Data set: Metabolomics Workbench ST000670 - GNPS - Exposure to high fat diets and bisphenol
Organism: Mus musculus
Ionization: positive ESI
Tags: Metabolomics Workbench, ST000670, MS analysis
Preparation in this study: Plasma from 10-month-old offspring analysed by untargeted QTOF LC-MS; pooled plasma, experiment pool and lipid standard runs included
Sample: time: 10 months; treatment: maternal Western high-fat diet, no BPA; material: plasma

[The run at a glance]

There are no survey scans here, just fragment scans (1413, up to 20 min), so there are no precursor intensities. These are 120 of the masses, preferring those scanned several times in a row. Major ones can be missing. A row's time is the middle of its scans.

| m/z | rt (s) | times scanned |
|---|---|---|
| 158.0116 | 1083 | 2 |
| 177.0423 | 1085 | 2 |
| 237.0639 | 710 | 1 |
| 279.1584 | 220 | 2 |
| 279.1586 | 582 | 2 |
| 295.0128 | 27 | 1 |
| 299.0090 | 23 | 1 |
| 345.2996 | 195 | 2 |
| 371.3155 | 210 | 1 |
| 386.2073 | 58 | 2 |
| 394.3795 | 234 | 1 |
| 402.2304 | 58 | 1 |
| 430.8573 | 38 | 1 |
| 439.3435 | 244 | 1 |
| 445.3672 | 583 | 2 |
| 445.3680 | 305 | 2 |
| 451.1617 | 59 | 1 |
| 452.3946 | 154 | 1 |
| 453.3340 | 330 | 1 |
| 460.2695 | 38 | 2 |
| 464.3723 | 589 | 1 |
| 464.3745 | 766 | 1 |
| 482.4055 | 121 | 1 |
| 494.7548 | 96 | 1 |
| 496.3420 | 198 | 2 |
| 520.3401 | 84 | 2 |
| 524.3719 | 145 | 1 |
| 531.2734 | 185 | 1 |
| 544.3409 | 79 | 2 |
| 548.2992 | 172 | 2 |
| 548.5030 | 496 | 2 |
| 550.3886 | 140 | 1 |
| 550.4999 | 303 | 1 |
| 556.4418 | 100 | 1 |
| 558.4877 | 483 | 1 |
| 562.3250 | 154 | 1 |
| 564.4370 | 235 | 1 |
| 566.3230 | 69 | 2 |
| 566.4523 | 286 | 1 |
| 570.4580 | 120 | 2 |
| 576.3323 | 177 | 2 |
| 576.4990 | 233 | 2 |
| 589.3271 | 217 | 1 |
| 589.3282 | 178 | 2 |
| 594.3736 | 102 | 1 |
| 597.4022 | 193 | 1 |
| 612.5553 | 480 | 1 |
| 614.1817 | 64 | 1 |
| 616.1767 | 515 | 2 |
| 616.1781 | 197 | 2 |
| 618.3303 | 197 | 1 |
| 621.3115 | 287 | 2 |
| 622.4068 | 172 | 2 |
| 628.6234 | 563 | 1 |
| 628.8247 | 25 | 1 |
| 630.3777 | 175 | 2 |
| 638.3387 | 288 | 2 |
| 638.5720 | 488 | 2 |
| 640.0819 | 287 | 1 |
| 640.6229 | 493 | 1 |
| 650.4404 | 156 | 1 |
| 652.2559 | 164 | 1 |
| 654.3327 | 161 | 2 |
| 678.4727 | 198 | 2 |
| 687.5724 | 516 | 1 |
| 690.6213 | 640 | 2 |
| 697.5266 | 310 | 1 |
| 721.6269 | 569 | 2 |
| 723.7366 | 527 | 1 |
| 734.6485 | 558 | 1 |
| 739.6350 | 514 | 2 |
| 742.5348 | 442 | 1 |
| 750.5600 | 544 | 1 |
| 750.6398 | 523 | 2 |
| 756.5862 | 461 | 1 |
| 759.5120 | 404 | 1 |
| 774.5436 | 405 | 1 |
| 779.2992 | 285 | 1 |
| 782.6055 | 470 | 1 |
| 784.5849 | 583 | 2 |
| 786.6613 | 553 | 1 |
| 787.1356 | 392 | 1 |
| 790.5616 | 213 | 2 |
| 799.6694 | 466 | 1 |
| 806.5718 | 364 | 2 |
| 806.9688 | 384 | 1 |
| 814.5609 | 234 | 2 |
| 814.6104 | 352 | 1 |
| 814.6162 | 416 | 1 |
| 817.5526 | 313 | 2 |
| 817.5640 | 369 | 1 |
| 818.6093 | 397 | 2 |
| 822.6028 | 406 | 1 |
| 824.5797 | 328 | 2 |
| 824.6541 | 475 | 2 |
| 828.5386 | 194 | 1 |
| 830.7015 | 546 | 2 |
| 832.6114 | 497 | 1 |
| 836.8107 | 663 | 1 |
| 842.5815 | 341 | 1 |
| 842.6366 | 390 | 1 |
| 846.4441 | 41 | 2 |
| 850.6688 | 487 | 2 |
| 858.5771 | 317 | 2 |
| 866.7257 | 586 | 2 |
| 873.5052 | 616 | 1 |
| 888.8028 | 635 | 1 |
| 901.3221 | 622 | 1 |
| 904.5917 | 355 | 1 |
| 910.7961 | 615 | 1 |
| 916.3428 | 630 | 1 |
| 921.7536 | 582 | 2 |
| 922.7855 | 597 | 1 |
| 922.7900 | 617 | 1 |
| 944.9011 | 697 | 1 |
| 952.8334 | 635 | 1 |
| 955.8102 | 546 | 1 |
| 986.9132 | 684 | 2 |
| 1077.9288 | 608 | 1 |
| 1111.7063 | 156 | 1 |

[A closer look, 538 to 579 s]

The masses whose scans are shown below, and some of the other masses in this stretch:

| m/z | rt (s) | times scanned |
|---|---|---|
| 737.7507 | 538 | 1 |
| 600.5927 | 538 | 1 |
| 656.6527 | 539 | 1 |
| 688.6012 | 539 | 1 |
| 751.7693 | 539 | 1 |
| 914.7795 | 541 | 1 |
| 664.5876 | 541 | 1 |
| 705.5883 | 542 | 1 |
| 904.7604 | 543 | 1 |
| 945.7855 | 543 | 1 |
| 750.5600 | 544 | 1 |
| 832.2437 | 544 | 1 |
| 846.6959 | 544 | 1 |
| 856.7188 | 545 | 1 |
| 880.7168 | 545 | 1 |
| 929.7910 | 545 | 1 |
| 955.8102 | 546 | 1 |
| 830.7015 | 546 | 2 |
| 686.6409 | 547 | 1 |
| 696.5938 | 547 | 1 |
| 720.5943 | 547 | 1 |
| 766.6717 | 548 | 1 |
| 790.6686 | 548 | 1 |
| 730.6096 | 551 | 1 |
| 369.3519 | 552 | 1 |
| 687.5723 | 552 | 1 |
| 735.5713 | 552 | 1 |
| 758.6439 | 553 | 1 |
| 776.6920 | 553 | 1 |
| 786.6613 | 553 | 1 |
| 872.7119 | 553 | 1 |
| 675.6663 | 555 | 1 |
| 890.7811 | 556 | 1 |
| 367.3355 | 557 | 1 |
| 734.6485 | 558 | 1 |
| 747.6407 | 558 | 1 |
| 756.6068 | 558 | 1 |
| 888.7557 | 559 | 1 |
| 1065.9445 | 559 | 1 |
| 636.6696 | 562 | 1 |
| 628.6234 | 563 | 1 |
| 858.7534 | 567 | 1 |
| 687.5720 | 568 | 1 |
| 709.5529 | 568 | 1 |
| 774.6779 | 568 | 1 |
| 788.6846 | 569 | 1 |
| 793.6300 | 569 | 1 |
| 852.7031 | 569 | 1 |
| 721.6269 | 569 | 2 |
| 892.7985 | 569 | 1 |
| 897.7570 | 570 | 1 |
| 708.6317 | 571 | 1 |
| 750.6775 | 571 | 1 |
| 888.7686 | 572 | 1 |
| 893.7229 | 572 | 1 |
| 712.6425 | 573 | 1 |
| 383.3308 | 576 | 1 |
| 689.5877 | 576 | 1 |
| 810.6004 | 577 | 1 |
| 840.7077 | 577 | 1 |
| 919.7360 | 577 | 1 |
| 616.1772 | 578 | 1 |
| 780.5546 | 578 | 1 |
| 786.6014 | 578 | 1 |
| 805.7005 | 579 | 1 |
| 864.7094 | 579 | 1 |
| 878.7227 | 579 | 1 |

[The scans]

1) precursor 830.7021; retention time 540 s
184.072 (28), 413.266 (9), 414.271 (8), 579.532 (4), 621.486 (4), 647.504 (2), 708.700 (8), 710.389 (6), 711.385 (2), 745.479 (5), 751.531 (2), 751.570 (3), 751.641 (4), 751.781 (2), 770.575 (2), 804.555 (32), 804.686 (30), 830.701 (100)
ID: Level 3: PC O-40:1 | C48H96NO7P | [M+H]+. Sum composition; the individual chains are not resolved.
Fragment ions:
184.072 = C5H15NO4P+
621.486 = C34H70O7P+
647.504 = C36H72O7P+
804.686 = C46H95NO7P+ loss of C2H2
830.701 = C48H97NO7P+ precursor

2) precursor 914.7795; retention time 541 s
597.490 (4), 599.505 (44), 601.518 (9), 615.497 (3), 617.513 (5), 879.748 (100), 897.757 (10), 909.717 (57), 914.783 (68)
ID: Tentative composition C57H104NO7+.
Fragment ions:
597.490 = C39H65O4+
599.505 = C39H67O4+
601.518 = C39H69O4+
617.513 = C39H69O5+
879.748 = C57H99O6+ loss of H2O + NH3
897.757 = C57H101O7+ loss of NH3
914.783 = C57H104NO7+ precursor

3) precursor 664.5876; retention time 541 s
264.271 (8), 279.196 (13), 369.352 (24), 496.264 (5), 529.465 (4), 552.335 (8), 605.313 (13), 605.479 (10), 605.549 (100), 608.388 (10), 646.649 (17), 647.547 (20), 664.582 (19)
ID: Tentative composition C39H79NNaO5+. Another ion of the same compound would help confirm this.
Fragment ions:
279.196 = C17H27O3+
664.582 = C39H79NNaO5+ precursor

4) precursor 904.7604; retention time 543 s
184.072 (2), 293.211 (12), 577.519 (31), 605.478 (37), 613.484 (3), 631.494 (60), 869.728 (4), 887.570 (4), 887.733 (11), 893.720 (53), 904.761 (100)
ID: Tentative composition C55H102NO8+.
Fragment ions:
293.211 = C18H29O3+
577.519 = C37H69O4+
605.478 = C37H65O6+
631.494 = C39H67O6+
869.728 = C55H97O7+ loss of H2O + NH3
887.733 = C55H99O8+ loss of NH3
904.761 = C55H102NO8+ precursor

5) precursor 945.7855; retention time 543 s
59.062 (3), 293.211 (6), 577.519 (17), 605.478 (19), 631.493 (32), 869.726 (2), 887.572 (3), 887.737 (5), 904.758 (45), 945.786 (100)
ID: Tentative composition C57H105N2O8+. Another ion of the same compound would help confirm this.
Fragment ions:
59.062 = C2H7N2+
293.211 = C18H29O3+
904.758 = C55H102NO8+ loss of C2H3N
945.786 = C57H105N2O8+ precursor

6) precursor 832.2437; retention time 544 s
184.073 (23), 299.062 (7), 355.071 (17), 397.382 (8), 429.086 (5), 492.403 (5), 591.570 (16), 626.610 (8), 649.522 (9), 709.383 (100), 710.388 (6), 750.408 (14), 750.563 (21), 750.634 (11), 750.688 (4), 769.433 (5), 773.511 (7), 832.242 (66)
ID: Likely siloxane background ion. A better scan would help confirm this.

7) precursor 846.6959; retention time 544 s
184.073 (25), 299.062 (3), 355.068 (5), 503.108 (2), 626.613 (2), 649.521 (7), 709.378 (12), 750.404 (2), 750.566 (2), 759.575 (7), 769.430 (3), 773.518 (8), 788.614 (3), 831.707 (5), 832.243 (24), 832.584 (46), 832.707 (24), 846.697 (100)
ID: PC 40:0, C48H96NO8P, [M+H]+; phosphatidylcholine by its class-specific fragments.
Fragment ions:
184.073 = C5H15NO4P+
649.521 = C36H74O7P+
788.614 = C44H87NO8P+ loss of C4H10
846.697 = C48H97NO8P+ precursor

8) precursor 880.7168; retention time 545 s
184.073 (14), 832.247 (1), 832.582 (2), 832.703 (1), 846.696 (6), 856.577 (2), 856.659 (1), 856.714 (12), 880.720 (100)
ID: [M+H]+ of PC O-44:4, C52H98NO7P (rule-based lipid annotation).
Fragment ions:
184.073 = C5H15NO4P+
880.720 = C52H99NO7P+ precursor

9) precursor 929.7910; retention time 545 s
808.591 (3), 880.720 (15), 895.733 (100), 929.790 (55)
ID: Tentative composition C57H105N2O7+. Another ion of the same compound would help confirm this. Some main peaks are unassigned, so the spectrum may be mixed.

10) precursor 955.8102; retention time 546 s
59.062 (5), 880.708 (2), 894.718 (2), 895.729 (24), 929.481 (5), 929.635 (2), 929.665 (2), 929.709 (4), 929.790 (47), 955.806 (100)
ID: Tentative composition C59H107N2O7+. Another ion of the same compound would help confirm this.
Fragment ions:
929.790 = C57H105N2O7+ loss of C2H2
955.806 = C59H107N2O7+ precursor

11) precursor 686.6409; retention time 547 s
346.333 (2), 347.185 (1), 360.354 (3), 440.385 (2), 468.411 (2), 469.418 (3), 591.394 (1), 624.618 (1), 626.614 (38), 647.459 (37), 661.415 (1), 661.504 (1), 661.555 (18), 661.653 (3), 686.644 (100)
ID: Ion formula C43H85NNaO3+; adduct and structure open. Another ion of the same compound would help confirm this.

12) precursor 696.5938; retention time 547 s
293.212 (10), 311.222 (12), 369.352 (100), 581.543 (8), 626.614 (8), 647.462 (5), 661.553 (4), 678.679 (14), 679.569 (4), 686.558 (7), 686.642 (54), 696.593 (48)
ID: Ion C45H78NO4+, likely [M+NH4]+ of C45H74O4; structure open. Likely class: Steroids and steroid derivatives. A better scan would help confirm this.
Fragment ions:
293.212 = C18H29O3+
311.222 = C18H31O4+
369.352 = C27H45+
696.593 = C45H78NO4+ precursor

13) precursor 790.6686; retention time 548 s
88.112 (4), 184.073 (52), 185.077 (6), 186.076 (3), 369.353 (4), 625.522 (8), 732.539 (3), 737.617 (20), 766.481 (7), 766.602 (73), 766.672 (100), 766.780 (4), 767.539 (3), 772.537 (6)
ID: Lipid: PC O-37:0 (C45H92NO7P, [M+H]+).
Fragment ions:
88.112 = C5H14N+
184.073 = C5H15NO4P+
369.353 = C27H45+
625.522 = C34H74O7P+
737.617 = C45H86O5P+ loss of 2 H2O + NH3

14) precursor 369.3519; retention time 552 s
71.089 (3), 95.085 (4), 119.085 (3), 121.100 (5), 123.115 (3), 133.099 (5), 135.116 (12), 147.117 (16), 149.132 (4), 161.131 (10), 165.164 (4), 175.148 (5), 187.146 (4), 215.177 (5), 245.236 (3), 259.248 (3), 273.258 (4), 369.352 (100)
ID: Ion formula C27H45+; adduct and structure open.
Fragment ions:
95.085 = C7H11+
119.085 = C9H11+
121.100 = C9H13+
135.116 = C10H15+
147.117 = C11H15+
149.132 = C11H17+
165.164 = C12H21+
175.148 = C13H19+
215.177 = C16H23+
273.258 = C20H33+ loss of C7H12
369.352 = C27H45+ precursor
Structure candidates, most likely first:
0.12 CC(C)CCCC(C)C1CCC2C3C=CC4=CCCCC4(C)C3CCC12C as [M+H]+
0.07 9,10-seco-5,7,10(19)-cholestatriene, C=C1CCCCC1=CC=C1CCCC2(C)C1CCC2C(C)CCCC(C)C as [M+H]+
0.05 CC(C)C(C)CCCC1CCC2C3CC=C4CC(O)CCC4(C)C3CCC12C as [M+H-H2O]+
0.05 Allocholesterol, CC(C)CCCC(C)C1CCC2C3CCC4=CC(O)CCC4(C)C3CCC12C as [M+H-H2O]+
0.71 not listed

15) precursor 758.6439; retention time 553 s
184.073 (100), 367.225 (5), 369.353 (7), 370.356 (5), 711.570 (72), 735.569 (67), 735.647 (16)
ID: Tentatively the lipid CerP 44:1;O2 (C44H88NO6P, [M+H]+).

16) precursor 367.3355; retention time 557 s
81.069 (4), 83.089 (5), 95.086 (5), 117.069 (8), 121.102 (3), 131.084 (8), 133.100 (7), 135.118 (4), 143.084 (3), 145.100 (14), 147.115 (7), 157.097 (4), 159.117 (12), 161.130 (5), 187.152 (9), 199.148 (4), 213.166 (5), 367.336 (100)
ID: Ion formula C27H43+; adduct and structure open. Likely class: Steroids and steroid derivatives.
Fragment ions:
81.069 = C6H9+
95.086 = C7H11+
117.069 = C9H9+
121.102 = C9H13+
133.100 = C10H13+
135.118 = C10H15+
143.084 = C11H11+
145.100 = C11H13+
147.115 = C11H15+
159.117 = C12H15+
199.148 = C15H19+
213.166 = C16H21+
367.336 = C27H43+ precursor

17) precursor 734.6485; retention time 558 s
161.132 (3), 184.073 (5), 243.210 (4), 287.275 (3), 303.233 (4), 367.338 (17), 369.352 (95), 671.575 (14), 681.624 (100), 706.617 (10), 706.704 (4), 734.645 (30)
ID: Ion C49H84NO3+, likely [M+NH4]+ of C49H80O3; structure open. Likely class: Steroids and steroid derivatives.
Fragment ions:
243.210 = C18H27+
303.233 = C20H31O2+
367.338 = C27H43+
369.352 = C27H45+
671.575 = C47H75O2+
681.624 = C46H81O3+ loss of C3H3N
706.617 = C47H80NO3+ loss of C2H4
734.645 = C49H84NO3+ precursor
Structure candidates for C49H80O3 [M+NH4]+, most likely first:
0.20 CCCCCc1oc(C=CCCCCCCCCC(=O)OC2CCC3(C)C(=CCC4C3CCC3(C)C(C(C)CCCC(C)C)CCC43)C2)c(C)c1C
0.80 not listed

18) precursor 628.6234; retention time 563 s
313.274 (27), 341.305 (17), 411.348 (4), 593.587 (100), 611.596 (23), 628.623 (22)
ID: Ion formula C39H82NO4+; adduct and structure open. Likely class: Glycerolipids.
Fragment ions:
313.274 = C19H37O3+
341.305 = C21H41O3+
593.587 = C39H77O3+ loss of H2O + NH3
611.596 = C39H79O4+ loss of NH3
628.623 = C39H82NO4+ precursor

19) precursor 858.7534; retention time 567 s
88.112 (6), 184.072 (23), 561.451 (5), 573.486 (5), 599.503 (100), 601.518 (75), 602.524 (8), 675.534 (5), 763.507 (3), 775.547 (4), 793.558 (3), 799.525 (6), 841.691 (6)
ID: Tentative composition C54H100NO6+.
Fragment ions:
561.451 = C35H61O5+
573.486 = C37H65O4+
599.503 = C39H67O4+
601.518 = C39H69O4+

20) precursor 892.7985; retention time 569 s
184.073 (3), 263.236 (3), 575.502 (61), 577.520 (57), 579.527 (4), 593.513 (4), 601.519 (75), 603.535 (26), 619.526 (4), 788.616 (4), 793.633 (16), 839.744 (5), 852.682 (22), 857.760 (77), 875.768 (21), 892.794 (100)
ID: Ion C55H106NO7+, likely [M+NH4]+ of C55H102O7; structure open. Likely class: Glycerolipids.
Fragment ions:
575.502 = C37H67O4+
577.520 = C37H69O4+
593.513 = C37H69O5+
603.535 = C39H71O4+
619.526 = C39H71O5+
839.744 = C55H99O5+ loss of 2 H2O + NH3
857.760 = C55H101O6+ loss of H2O + NH3
875.768 = C55H103O7+ loss of NH3
892.794 = C55H106NO7+ precursor

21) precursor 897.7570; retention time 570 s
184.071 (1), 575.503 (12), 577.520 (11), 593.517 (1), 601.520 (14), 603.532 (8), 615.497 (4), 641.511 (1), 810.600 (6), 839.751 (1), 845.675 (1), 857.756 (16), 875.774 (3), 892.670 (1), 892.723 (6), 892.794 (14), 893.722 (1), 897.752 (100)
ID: Comes out with scan 20, and the two masses fit one molecule, C55H102O7, as [M+NH4]+ there and [M+Na]+ here. That would make the ion C55H102NaO7+.
Fragment ions:
641.511 = C39H70NaO5+
897.752 = C55H102NaO7+ precursor

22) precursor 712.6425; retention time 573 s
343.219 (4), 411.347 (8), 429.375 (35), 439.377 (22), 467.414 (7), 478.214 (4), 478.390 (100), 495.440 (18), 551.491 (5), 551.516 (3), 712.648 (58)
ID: [M+NH4]+ of TG 40:0, C43H82O6 (rule-based lipid annotation).
Fragment ions:
411.347 = C25H47O4+
439.377 = C27H51O4+
467.414 = C29H55O4+
495.440 = C31H59O4+
712.648 = C43H86NO6+ precursor

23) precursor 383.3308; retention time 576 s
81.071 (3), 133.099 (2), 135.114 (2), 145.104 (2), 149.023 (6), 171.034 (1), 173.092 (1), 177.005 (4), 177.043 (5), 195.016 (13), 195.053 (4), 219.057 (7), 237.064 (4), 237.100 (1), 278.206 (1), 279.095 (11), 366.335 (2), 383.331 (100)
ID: By mass alone: 81.071 C6H9+. No confident formula. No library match.

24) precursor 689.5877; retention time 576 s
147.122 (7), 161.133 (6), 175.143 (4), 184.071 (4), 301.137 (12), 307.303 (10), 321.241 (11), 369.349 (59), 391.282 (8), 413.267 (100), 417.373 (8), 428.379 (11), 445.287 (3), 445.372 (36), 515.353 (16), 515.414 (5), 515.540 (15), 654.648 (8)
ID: Tentative composition C47H77O3+. Some main peaks are unassigned, so the spectrum may be mixed.

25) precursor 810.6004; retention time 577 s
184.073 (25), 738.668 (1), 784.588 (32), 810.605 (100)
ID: Ion C46H85NO8P+, likely [M+H]+ of C46H84NO8P; structure open. Likely class: Glycerophospholipids.
Fragment ions:
184.073 = C5H15NO4P+
784.588 = C44H83NO8P+ loss of C2H2
810.605 = C46H85NO8P+ precursor

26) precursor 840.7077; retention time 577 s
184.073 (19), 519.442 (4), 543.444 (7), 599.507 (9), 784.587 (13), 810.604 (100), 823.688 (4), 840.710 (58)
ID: Ion formula C53H94NO6+; adduct and structure open. A better scan would help confirm this. Some main peaks are unassigned, so the spectrum may be mixed.

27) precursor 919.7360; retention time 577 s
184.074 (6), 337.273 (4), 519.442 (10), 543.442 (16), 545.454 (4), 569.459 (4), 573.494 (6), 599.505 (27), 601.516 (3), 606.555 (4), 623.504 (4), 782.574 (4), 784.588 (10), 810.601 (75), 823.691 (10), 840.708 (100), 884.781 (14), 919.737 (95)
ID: Tentative composition C57H100NaO7+. Another ion of the same compound would help confirm this.

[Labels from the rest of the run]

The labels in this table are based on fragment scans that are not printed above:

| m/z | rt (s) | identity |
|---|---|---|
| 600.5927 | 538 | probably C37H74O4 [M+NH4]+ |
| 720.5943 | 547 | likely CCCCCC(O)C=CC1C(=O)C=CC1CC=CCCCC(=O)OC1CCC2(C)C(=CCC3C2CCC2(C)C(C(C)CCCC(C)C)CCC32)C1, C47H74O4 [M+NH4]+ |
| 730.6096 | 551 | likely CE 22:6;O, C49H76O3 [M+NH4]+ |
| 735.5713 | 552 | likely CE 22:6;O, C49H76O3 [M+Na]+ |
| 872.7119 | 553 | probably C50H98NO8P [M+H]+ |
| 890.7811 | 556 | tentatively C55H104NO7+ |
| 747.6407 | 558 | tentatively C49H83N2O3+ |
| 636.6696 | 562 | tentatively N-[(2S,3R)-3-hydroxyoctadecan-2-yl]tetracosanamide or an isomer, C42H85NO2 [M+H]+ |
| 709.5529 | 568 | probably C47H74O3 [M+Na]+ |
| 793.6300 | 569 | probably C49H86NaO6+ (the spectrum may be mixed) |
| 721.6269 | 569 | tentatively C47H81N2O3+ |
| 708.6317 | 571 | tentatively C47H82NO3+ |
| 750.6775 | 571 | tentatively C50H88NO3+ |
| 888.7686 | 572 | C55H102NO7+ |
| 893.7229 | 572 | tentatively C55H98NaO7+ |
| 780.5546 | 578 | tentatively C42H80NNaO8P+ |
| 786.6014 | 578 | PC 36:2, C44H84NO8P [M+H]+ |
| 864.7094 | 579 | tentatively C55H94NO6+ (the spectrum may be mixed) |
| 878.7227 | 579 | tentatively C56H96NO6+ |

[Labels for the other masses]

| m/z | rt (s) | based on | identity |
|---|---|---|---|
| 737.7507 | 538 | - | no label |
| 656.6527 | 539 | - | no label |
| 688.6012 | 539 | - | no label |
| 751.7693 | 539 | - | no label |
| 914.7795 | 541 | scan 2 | tentatively C57H104NO7+ |
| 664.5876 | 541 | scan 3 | tentatively C39H79NNaO5+ |
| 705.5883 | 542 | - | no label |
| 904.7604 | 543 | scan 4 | tentatively C55H102NO8+ |
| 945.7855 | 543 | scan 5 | tentatively C57H105N2O8+ |
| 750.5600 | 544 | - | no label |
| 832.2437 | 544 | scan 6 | probably a siloxane background ion |
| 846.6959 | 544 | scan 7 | PC 40:0, C48H96NO8P [M+H]+ |
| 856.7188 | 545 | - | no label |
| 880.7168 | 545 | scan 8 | PC O-44:4, C52H98NO7P [M+H]+ |
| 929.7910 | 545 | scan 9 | tentatively C57H105N2O7+ (the spectrum may be mixed) |
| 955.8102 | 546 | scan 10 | tentatively C59H107N2O7+ |
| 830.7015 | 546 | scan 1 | PC O-40:1, C48H96NO7P [M+H]+ |
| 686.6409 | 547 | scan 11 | probably C43H85NNaO3+ |
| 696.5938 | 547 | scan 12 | probably C45H74O4 [M+NH4]+ |
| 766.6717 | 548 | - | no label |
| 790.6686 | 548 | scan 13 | PC O-37:0, C45H92NO7P [M+H]+ |
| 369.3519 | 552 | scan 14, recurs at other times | C27H45+ (perhaps background, or a peak's tail) |
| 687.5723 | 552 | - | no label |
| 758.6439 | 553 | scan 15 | tentatively CerP 44:1;O2, C44H88NO6P [M+H]+ |
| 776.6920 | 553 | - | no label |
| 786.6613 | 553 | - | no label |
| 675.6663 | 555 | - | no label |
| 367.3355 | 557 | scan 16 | C27H43+ |
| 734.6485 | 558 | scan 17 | probably C49H80O3 [M+NH4]+ |
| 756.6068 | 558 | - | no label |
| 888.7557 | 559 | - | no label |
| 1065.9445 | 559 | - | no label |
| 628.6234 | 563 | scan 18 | C39H82NO4+ |
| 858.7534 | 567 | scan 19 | tentatively C54H100NO6+ |
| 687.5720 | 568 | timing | probably [M+H]+ of the molecule that gives 709.5529 (C47H74O3) |
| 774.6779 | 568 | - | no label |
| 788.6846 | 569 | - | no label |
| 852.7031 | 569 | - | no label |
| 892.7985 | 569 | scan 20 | probably C55H102O7 [M+NH4]+ |
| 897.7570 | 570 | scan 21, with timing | probably [M+Na]+ of the molecule that gives 892.7985 (C55H102O7) |
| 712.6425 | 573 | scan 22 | TG 40:0, C43H82O6 [M+NH4]+ |
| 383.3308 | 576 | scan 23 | no label |
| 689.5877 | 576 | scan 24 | tentatively C47H77O3+ (the spectrum may be mixed) |
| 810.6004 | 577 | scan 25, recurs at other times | probably C46H84NO8P [M+H]+ (perhaps background, or a peak's tail) |
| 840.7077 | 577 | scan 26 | probably C53H94NO6+ (the spectrum may be mixed) |
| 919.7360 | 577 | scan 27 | tentatively C57H100NaO7+ |
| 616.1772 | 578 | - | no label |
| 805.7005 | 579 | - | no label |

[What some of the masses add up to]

- At 568 s, 2 masses probably come from one molecule, C47H74O3: 709.5529 [M+Na]+ and 687.5720 [M+H]+.
- At 569 s, 2 masses probably come from one molecule, C55H102O7: 892.7985 [M+NH4]+ and 897.7570 [M+Na]+.